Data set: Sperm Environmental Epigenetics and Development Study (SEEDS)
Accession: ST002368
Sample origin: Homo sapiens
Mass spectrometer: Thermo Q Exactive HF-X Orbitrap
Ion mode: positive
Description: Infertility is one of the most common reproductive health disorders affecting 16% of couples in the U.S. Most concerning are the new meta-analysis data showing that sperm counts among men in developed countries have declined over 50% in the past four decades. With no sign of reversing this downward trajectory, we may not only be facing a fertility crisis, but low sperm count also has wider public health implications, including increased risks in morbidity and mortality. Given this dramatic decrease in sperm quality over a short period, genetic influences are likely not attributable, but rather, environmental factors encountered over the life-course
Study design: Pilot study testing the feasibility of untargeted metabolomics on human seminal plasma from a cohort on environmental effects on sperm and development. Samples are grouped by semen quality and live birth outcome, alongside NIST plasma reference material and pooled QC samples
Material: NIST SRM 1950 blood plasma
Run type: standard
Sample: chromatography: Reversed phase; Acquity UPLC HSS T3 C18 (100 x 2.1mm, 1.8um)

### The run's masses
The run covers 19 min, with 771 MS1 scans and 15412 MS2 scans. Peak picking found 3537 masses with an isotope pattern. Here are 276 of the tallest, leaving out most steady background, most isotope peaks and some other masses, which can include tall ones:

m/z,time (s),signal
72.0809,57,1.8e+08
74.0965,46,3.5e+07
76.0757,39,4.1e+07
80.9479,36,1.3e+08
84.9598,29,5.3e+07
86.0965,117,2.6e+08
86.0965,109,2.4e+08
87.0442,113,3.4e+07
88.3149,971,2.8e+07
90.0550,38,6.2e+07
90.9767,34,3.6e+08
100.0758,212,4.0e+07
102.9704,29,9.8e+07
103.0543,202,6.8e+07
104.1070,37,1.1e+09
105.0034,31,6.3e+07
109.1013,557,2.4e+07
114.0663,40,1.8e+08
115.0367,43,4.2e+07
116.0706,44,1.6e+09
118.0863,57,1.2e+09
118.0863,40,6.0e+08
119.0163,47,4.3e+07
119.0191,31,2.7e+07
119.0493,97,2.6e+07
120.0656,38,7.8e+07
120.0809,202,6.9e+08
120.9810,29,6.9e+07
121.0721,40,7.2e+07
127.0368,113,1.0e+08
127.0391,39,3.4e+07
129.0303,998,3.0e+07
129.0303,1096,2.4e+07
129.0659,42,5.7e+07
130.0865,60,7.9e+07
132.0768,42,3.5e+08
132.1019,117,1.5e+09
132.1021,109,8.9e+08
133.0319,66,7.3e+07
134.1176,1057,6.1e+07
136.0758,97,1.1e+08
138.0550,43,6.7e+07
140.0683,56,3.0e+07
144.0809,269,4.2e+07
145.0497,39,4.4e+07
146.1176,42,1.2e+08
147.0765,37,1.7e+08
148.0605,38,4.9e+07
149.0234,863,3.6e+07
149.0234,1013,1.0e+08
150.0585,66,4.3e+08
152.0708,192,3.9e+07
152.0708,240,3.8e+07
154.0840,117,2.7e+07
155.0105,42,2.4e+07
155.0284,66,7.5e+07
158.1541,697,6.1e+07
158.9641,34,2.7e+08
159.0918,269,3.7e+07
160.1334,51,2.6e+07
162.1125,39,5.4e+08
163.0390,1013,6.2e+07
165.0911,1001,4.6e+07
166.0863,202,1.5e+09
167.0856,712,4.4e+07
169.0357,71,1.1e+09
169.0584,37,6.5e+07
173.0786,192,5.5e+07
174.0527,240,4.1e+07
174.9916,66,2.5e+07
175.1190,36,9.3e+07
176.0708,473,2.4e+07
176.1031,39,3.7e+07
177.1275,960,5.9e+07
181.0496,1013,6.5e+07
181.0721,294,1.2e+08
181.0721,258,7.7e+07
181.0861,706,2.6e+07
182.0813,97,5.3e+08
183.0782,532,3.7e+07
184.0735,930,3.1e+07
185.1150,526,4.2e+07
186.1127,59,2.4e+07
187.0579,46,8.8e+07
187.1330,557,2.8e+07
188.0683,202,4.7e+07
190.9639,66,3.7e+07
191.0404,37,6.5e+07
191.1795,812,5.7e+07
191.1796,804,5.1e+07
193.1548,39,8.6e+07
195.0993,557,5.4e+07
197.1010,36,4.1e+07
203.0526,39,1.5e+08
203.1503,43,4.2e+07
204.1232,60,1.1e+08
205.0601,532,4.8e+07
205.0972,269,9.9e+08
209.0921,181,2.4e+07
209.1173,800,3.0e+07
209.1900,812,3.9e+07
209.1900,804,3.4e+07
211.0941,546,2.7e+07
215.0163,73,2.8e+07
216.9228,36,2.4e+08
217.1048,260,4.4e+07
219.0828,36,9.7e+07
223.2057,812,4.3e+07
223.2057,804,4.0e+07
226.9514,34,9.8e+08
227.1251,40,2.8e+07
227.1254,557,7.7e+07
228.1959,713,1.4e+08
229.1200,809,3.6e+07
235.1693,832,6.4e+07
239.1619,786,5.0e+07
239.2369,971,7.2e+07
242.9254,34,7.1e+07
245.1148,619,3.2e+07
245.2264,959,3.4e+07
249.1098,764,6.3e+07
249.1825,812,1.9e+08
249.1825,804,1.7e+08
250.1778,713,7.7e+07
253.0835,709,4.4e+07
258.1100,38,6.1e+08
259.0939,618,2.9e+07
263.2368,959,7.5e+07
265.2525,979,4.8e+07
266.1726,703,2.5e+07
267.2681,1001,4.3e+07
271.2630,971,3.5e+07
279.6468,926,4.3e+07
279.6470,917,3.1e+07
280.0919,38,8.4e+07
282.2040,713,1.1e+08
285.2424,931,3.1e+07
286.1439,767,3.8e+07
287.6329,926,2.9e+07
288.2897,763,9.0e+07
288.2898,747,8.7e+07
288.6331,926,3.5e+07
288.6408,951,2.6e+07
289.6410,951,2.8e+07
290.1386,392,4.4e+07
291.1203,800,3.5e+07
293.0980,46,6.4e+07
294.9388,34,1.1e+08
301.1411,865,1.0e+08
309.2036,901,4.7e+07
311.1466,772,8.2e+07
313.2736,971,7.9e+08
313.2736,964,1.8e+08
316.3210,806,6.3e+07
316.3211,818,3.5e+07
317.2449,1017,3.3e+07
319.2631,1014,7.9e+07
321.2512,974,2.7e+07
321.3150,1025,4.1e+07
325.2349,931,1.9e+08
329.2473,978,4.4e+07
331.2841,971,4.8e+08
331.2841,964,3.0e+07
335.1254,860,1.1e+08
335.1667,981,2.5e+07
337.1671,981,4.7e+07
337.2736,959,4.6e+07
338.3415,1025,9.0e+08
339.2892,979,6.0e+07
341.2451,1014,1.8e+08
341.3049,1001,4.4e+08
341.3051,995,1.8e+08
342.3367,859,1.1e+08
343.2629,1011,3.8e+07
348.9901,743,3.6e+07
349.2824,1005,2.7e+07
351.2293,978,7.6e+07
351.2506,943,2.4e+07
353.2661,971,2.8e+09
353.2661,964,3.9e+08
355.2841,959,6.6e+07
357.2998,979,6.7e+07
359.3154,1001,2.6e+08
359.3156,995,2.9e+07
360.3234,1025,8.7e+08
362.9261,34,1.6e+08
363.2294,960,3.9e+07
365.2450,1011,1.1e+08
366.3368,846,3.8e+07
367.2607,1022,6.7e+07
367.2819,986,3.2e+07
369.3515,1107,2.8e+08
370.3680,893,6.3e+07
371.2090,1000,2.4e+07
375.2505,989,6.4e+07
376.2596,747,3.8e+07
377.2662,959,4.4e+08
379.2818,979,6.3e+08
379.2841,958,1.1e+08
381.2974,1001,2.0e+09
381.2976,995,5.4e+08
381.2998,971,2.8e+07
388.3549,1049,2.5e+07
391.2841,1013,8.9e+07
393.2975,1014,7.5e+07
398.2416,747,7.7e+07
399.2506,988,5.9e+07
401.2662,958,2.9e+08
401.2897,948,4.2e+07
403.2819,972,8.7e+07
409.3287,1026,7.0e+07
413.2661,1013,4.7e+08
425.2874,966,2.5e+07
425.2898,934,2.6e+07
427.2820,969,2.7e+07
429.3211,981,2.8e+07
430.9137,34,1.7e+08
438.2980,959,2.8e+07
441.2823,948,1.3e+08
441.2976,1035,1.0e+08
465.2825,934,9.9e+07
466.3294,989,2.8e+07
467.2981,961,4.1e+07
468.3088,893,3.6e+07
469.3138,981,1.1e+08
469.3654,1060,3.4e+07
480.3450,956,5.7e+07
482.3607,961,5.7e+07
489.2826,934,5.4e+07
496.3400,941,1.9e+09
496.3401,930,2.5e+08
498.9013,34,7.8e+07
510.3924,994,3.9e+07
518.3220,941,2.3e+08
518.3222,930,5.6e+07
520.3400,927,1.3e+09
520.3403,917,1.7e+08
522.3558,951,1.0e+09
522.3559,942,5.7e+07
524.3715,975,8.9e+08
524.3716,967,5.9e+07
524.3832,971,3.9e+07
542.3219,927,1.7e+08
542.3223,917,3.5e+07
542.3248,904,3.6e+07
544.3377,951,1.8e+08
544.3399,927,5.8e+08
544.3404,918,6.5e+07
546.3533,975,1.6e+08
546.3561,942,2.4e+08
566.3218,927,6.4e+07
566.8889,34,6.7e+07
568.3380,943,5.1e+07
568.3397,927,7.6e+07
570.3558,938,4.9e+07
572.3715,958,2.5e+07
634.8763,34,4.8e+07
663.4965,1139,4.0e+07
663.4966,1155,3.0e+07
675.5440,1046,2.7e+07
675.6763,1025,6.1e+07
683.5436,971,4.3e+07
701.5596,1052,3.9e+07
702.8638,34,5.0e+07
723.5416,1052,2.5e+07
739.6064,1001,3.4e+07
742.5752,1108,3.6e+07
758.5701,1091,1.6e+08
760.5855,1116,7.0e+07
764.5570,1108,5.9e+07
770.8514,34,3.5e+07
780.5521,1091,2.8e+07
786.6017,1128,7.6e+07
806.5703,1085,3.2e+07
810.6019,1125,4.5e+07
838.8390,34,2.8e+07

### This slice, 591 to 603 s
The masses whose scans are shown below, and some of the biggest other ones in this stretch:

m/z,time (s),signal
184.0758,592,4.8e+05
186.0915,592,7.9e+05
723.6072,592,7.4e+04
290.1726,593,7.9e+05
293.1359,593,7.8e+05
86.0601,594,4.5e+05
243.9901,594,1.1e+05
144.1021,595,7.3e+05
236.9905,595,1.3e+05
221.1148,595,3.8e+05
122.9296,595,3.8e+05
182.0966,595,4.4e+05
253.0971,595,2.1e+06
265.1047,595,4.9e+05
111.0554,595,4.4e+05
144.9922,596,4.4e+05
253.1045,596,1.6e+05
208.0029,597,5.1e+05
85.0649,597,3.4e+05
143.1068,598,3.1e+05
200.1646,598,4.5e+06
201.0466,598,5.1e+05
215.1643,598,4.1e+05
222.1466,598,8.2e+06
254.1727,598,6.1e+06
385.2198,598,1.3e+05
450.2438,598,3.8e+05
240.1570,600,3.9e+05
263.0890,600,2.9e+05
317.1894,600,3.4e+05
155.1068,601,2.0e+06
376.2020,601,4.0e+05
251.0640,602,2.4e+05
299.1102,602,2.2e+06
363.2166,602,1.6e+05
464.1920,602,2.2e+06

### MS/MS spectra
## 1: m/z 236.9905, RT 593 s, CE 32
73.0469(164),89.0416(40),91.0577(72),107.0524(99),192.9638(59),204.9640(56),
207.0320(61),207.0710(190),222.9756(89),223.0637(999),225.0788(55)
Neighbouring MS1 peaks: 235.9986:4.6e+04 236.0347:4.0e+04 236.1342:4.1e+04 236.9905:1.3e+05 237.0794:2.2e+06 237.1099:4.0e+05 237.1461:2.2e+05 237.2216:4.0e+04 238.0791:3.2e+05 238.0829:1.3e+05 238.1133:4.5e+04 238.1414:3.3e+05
Reads as siloxane background ion. Estimated probability 0.95. The spectrum may be mixed.

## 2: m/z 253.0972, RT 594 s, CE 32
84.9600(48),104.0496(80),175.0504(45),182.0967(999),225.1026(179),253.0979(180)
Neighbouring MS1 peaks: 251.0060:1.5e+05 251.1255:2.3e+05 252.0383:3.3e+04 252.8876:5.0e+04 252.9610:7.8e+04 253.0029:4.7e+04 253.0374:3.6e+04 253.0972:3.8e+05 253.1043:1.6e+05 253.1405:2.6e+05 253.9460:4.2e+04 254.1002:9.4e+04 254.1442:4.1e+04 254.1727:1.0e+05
phenytoin, C15H12N2O2, [M+H]+, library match (level 2). SMILES O=C1NC(=O)C(c2ccccc2)(c2ccccc2)N1.
Peaks:
104.0496 C7H6N+
175.0504 C9H7N2O2+ (piece *C1(c2ccccc2)NC(=O)NC1=O)
182.0967 C13H12N+
225.1026 C14H13N2O+
253.0979 C15H13N2O2+ precursor

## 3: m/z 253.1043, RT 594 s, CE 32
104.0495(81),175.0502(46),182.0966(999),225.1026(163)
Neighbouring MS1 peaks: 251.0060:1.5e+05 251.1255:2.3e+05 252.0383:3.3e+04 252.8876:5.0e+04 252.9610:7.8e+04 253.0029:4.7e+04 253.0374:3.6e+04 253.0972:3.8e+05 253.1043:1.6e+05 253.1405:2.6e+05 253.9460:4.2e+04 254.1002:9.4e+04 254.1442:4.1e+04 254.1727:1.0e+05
Reads as inorganic or metal-containing ion. This scan alone may not settle the call. Estimated probability 0.78. The spectrum may be mixed.

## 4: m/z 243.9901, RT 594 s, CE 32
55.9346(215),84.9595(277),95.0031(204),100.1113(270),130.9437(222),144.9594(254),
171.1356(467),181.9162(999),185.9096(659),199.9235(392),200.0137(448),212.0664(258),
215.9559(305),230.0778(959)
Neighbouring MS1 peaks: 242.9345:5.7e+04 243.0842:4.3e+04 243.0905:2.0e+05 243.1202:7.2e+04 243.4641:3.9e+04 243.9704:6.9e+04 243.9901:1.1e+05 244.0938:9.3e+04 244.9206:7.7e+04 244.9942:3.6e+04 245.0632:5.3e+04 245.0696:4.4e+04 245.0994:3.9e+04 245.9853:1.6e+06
Reads as inorganic or metal-containing ion. Estimated probability 0.80. The spectrum may be mixed.

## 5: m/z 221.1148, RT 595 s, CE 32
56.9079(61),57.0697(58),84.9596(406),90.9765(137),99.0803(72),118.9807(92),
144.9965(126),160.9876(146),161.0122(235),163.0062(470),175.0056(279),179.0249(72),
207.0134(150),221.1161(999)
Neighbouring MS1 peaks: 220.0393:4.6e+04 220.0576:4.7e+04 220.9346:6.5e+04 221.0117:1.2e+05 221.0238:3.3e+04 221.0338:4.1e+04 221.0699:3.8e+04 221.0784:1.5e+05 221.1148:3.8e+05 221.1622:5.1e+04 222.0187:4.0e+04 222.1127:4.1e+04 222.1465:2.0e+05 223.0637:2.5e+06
Best ion formula, uncertain: C11H18NaO3+. This ion alone may not settle the call. Much of the strong signal is not assigned to this ion. The spectrum may be mixed.

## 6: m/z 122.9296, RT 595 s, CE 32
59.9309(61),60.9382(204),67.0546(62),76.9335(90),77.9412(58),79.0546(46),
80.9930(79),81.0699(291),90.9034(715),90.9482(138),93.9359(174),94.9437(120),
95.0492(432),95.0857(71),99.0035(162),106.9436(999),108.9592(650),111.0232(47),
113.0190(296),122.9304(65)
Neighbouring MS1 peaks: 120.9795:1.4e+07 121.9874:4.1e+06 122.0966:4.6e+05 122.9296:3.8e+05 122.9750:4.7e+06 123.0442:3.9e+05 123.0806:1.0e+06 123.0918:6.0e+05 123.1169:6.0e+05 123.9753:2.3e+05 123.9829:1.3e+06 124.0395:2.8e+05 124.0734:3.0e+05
Losses from the precursor: CH4O to 90.9034. The spectrum may be mixed.

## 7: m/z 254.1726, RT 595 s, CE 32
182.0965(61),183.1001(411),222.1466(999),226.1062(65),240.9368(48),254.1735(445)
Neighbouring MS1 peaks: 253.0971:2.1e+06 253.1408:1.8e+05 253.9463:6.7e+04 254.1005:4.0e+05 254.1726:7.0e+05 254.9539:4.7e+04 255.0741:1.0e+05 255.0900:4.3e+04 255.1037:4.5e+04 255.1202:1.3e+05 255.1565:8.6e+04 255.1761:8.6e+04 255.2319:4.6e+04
Best ion formula, uncertain: C12H25NNaO3+. This scan alone may not settle the call. Estimated probability 0.82.
Peaks:
183.1001 C8H16NaO3+
222.1466 C11H21NNaO2+
254.1735 C12H25NNaO3+ precursor

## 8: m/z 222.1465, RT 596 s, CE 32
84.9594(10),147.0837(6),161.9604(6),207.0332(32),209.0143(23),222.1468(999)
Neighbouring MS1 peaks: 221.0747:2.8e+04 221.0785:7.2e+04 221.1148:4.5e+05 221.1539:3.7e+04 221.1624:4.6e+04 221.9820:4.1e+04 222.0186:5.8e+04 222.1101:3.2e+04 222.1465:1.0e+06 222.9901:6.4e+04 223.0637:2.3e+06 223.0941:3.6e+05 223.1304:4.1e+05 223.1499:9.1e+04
Reads as siloxane background ion. This scan alone may not settle the call. Estimated probability 0.93.

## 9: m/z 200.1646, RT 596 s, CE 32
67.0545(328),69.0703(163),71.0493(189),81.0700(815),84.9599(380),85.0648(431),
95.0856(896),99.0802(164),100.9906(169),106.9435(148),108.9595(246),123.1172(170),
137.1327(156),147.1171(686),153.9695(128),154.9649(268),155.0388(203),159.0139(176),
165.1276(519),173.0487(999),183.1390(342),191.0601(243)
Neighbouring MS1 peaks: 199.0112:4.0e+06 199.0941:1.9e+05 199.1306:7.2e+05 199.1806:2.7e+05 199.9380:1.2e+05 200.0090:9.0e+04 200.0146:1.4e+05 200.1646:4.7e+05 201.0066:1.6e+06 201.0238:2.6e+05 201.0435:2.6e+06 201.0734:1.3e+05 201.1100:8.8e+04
Composition C11H22NO2+; not identified further. This scan alone may not settle the call. Estimated probability 0.94. The spectrum may be mixed.
Peaks:
67.0545 C5H7+
69.0703 C5H9+
71.0493 C4H7O+
81.0700 C6H9+
85.0648 C5H9O+
95.0856 C7H11+
99.0802 C6H11O+
123.1172 C9H15+
137.1327 C10H17+
147.1171 C11H15+
165.1276 C11H17O+
183.1390 C11H19O2+

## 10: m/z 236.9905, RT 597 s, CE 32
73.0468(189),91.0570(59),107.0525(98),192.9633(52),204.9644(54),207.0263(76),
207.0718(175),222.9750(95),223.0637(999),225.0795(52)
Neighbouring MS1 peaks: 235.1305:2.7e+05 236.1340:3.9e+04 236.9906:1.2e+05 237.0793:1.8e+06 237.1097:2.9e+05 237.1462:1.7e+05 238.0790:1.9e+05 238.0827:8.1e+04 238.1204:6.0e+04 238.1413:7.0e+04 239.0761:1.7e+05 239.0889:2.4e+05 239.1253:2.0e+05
Reads as siloxane background ion. Estimated probability 0.95. The spectrum may be mixed.

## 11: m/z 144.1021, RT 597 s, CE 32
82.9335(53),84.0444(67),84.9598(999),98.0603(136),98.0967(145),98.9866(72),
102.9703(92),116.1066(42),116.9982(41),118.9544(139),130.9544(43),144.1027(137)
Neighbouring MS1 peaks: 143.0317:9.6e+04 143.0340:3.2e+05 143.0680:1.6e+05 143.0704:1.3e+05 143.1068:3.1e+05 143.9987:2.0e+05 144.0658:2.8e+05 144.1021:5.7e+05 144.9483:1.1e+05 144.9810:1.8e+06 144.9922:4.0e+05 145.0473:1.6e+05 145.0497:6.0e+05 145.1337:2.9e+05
Composition C7H14NO2+; not identified further. Much of the strong signal is not assigned to this ion. The spectrum may be mixed.

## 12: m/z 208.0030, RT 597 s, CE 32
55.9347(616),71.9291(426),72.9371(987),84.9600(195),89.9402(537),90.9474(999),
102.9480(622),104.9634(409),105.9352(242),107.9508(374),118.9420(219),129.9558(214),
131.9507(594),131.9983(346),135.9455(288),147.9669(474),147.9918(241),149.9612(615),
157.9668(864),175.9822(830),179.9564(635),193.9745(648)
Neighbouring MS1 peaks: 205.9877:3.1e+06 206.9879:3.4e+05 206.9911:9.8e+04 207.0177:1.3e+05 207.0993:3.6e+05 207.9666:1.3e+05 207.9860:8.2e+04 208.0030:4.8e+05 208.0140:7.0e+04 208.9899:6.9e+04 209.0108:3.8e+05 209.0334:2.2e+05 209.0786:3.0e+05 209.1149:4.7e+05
Reads as inorganic or metal-containing ion. Estimated probability 0.80.

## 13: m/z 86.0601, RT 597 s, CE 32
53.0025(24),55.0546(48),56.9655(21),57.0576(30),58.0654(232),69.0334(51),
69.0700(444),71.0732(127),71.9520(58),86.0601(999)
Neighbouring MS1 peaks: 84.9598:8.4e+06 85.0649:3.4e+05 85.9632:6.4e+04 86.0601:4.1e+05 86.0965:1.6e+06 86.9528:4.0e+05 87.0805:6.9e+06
Composition C4H8NO+; not identified further. May be an in-source fragment. The spectrum may be mixed.

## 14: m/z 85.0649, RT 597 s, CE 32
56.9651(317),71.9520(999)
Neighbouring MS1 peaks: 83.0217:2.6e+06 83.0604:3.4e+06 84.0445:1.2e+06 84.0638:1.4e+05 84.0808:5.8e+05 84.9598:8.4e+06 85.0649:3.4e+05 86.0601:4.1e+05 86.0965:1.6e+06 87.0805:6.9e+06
Composition C5H9O+; not identified further. May be an in-source fragment. The spectrum may be mixed.

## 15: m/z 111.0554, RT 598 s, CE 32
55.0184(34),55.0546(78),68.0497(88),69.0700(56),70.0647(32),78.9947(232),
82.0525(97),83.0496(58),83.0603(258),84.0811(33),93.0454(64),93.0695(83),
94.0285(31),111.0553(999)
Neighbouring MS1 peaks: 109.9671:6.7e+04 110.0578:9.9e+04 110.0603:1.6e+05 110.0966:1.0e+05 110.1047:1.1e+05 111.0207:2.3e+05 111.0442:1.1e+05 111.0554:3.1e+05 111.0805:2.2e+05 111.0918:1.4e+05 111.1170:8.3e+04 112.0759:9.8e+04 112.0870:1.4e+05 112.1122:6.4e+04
C5H7N2O+; most likely C5H6N2O as [M+H]+. No structure assigned. Estimated probability 0.85. The spectrum may be mixed.
Peaks:
55.0184 C3H3O+
55.0546 C4H7+
68.0497 C4H6N+
83.0603 C4H7N2+
93.0454 C5H5N2+
94.0285 C5H4NO+
111.0553 C5H7N2O+ precursor
Chance of each structure for C5H6N2O [M+H]+:
44% Imidazole-4-acetaldehyde, O=CCc1c[nH]cn1
56% not listed

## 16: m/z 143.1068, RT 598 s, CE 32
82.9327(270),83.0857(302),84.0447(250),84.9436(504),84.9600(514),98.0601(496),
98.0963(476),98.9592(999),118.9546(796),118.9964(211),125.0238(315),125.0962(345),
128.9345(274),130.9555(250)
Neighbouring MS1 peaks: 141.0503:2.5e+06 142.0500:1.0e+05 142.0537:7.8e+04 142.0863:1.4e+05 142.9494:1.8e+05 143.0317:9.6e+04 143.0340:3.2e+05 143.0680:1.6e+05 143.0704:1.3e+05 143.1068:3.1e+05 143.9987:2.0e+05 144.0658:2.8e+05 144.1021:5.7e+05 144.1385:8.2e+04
Losses from the precursor: H2O to 125.0962, C2H4O2 to 83.0857. Low-mass fragments fit 125.0962 C8H13O+, 98.0963 C6H12N+, 98.0601 C5H8NO+, 84.0447 C4H6NO+, 83.0857 C6H11+. The spectrum may be mixed.

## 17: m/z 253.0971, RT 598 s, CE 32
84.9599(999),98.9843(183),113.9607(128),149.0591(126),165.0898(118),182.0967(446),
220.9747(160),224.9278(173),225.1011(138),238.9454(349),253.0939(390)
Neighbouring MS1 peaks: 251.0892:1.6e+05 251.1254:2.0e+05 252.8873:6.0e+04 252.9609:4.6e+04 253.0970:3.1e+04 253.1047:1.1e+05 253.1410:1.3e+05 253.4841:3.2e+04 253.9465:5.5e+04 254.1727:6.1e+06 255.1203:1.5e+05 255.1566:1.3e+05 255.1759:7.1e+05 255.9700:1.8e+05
Composition C15H13N2O2+; not identified further. This scan alone may not settle the call. The spectrum may be mixed.

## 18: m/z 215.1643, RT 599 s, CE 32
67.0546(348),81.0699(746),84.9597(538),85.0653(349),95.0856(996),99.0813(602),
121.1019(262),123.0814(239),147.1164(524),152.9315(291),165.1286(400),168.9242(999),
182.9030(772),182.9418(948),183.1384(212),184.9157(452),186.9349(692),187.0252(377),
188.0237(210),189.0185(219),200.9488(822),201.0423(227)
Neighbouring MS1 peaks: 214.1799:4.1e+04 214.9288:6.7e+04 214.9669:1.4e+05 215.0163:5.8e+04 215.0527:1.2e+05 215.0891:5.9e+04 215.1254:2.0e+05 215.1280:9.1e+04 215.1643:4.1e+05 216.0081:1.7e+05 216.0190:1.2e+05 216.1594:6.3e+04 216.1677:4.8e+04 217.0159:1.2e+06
C12H23O3+; most likely C12H22O3 as [M+H]+. No structure assigned. The spectrum may be mixed.

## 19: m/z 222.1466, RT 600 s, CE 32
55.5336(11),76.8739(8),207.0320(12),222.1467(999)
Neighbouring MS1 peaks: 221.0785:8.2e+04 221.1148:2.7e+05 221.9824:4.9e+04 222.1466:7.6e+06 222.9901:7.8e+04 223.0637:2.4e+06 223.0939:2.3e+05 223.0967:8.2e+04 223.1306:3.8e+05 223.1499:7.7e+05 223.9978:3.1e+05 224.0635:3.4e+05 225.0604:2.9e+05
Reads as siloxane background ion. This scan alone may not settle the call. Estimated probability 0.93.

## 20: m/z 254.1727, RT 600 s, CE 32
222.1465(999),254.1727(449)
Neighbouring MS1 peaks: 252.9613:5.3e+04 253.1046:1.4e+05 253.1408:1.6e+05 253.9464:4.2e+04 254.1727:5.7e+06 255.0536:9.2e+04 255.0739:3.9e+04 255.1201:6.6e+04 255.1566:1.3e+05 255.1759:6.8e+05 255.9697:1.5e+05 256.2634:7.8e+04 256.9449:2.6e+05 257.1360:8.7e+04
Best ion formula, uncertain: C12H25NNaO3+. This scan alone may not settle the call. Estimated probability 0.82.
Peaks:
222.1465 C11H21NNaO2+
254.1727 C12H25NNaO3+ precursor

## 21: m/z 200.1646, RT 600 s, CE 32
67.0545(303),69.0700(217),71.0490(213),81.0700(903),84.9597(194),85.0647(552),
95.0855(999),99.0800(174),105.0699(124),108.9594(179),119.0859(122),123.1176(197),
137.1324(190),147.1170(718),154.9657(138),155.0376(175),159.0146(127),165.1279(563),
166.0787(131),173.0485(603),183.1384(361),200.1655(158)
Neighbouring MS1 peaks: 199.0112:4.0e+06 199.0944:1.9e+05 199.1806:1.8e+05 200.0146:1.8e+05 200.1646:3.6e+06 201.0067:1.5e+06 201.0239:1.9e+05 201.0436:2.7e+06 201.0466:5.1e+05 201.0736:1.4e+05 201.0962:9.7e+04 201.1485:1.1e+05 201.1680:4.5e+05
Composition C11H22NO2+; not identified further. Estimated probability 0.96.
Peaks:
67.0545 C5H7+
69.0700 C5H9+
71.0490 C4H7O+
81.0700 C6H9+
85.0647 C5H9O+
95.0855 C7H11+
99.0800 C6H11O+
105.0699 C8H9+
119.0859 C9H11+
123.1176 C9H15+
137.1324 C10H17+
147.1170 C11H15+
165.1279 C11H17O+
183.1384 C11H19O2+
200.1655 C11H22NO2+ precursor

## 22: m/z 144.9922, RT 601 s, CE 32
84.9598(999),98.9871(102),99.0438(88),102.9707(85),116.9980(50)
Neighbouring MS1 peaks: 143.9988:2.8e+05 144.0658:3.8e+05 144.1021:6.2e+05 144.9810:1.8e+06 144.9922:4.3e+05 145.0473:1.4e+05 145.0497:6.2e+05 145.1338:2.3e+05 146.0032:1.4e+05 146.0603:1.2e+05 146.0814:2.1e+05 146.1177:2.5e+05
Reads as inorganic or metal-containing ion. This scan alone may not settle the call. Estimated probability 0.78. The spectrum may be mixed.

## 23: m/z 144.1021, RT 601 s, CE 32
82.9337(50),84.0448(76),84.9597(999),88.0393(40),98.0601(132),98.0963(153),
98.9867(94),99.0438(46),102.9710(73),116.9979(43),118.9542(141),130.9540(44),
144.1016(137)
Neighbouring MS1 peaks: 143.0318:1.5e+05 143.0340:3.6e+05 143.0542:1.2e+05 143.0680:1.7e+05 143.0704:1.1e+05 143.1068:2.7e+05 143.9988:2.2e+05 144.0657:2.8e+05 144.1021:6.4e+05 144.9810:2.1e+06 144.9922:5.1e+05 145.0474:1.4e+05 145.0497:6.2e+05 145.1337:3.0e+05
Composition C7H14NO2+; not identified further. Much of the strong signal is not assigned to this ion. The spectrum may be mixed.

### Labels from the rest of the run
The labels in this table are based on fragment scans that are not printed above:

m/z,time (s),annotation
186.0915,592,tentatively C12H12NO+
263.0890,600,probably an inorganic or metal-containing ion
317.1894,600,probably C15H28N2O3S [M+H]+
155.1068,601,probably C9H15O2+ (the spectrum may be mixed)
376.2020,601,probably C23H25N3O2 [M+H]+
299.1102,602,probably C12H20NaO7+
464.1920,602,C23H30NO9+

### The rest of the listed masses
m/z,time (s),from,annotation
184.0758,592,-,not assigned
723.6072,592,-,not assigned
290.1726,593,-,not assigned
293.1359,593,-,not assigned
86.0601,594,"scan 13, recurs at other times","probably C4H8NO+ (the spectrum may be mixed) (perhaps background, or a peak's tail)"
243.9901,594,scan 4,probably an inorganic or metal-containing ion
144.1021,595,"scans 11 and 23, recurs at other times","probably C7H14NO2+ (the spectrum may be mixed) (perhaps background, or a peak's tail)"
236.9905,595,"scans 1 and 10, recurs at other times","probably a siloxane background ion (perhaps background, or a peak's tail)"
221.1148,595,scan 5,tentatively C11H18NaO3+ (the spectrum may be mixed)
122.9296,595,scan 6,not assigned
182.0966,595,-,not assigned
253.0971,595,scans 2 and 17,"putatively phenytoin, C15H12N2O2 [M+H]+"
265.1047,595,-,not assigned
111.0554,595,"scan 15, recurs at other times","probably C5H6N2O [M+H]+ (the spectrum may be mixed) (perhaps background, or a peak's tail)"
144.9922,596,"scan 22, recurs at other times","probably an inorganic or metal-containing ion (perhaps background, or a peak's tail)"
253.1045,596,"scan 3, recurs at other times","probably an inorganic or metal-containing ion (perhaps background, or a peak's tail)"
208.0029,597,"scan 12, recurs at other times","probably an inorganic or metal-containing ion (perhaps background, or a peak's tail)"
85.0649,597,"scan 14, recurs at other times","probably C5H9O+ (the spectrum may be mixed) (perhaps background, or a peak's tail)"
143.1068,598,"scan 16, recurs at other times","not assigned (perhaps background, or a peak's tail)"
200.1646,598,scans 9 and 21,probably C11H22NO2+ (the spectrum may be mixed)
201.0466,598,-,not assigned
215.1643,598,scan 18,probably C12H22O3 [M+H]+ (the spectrum may be mixed)
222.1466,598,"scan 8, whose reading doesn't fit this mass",not assigned
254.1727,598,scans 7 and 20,tentatively C12H25NNaO3+
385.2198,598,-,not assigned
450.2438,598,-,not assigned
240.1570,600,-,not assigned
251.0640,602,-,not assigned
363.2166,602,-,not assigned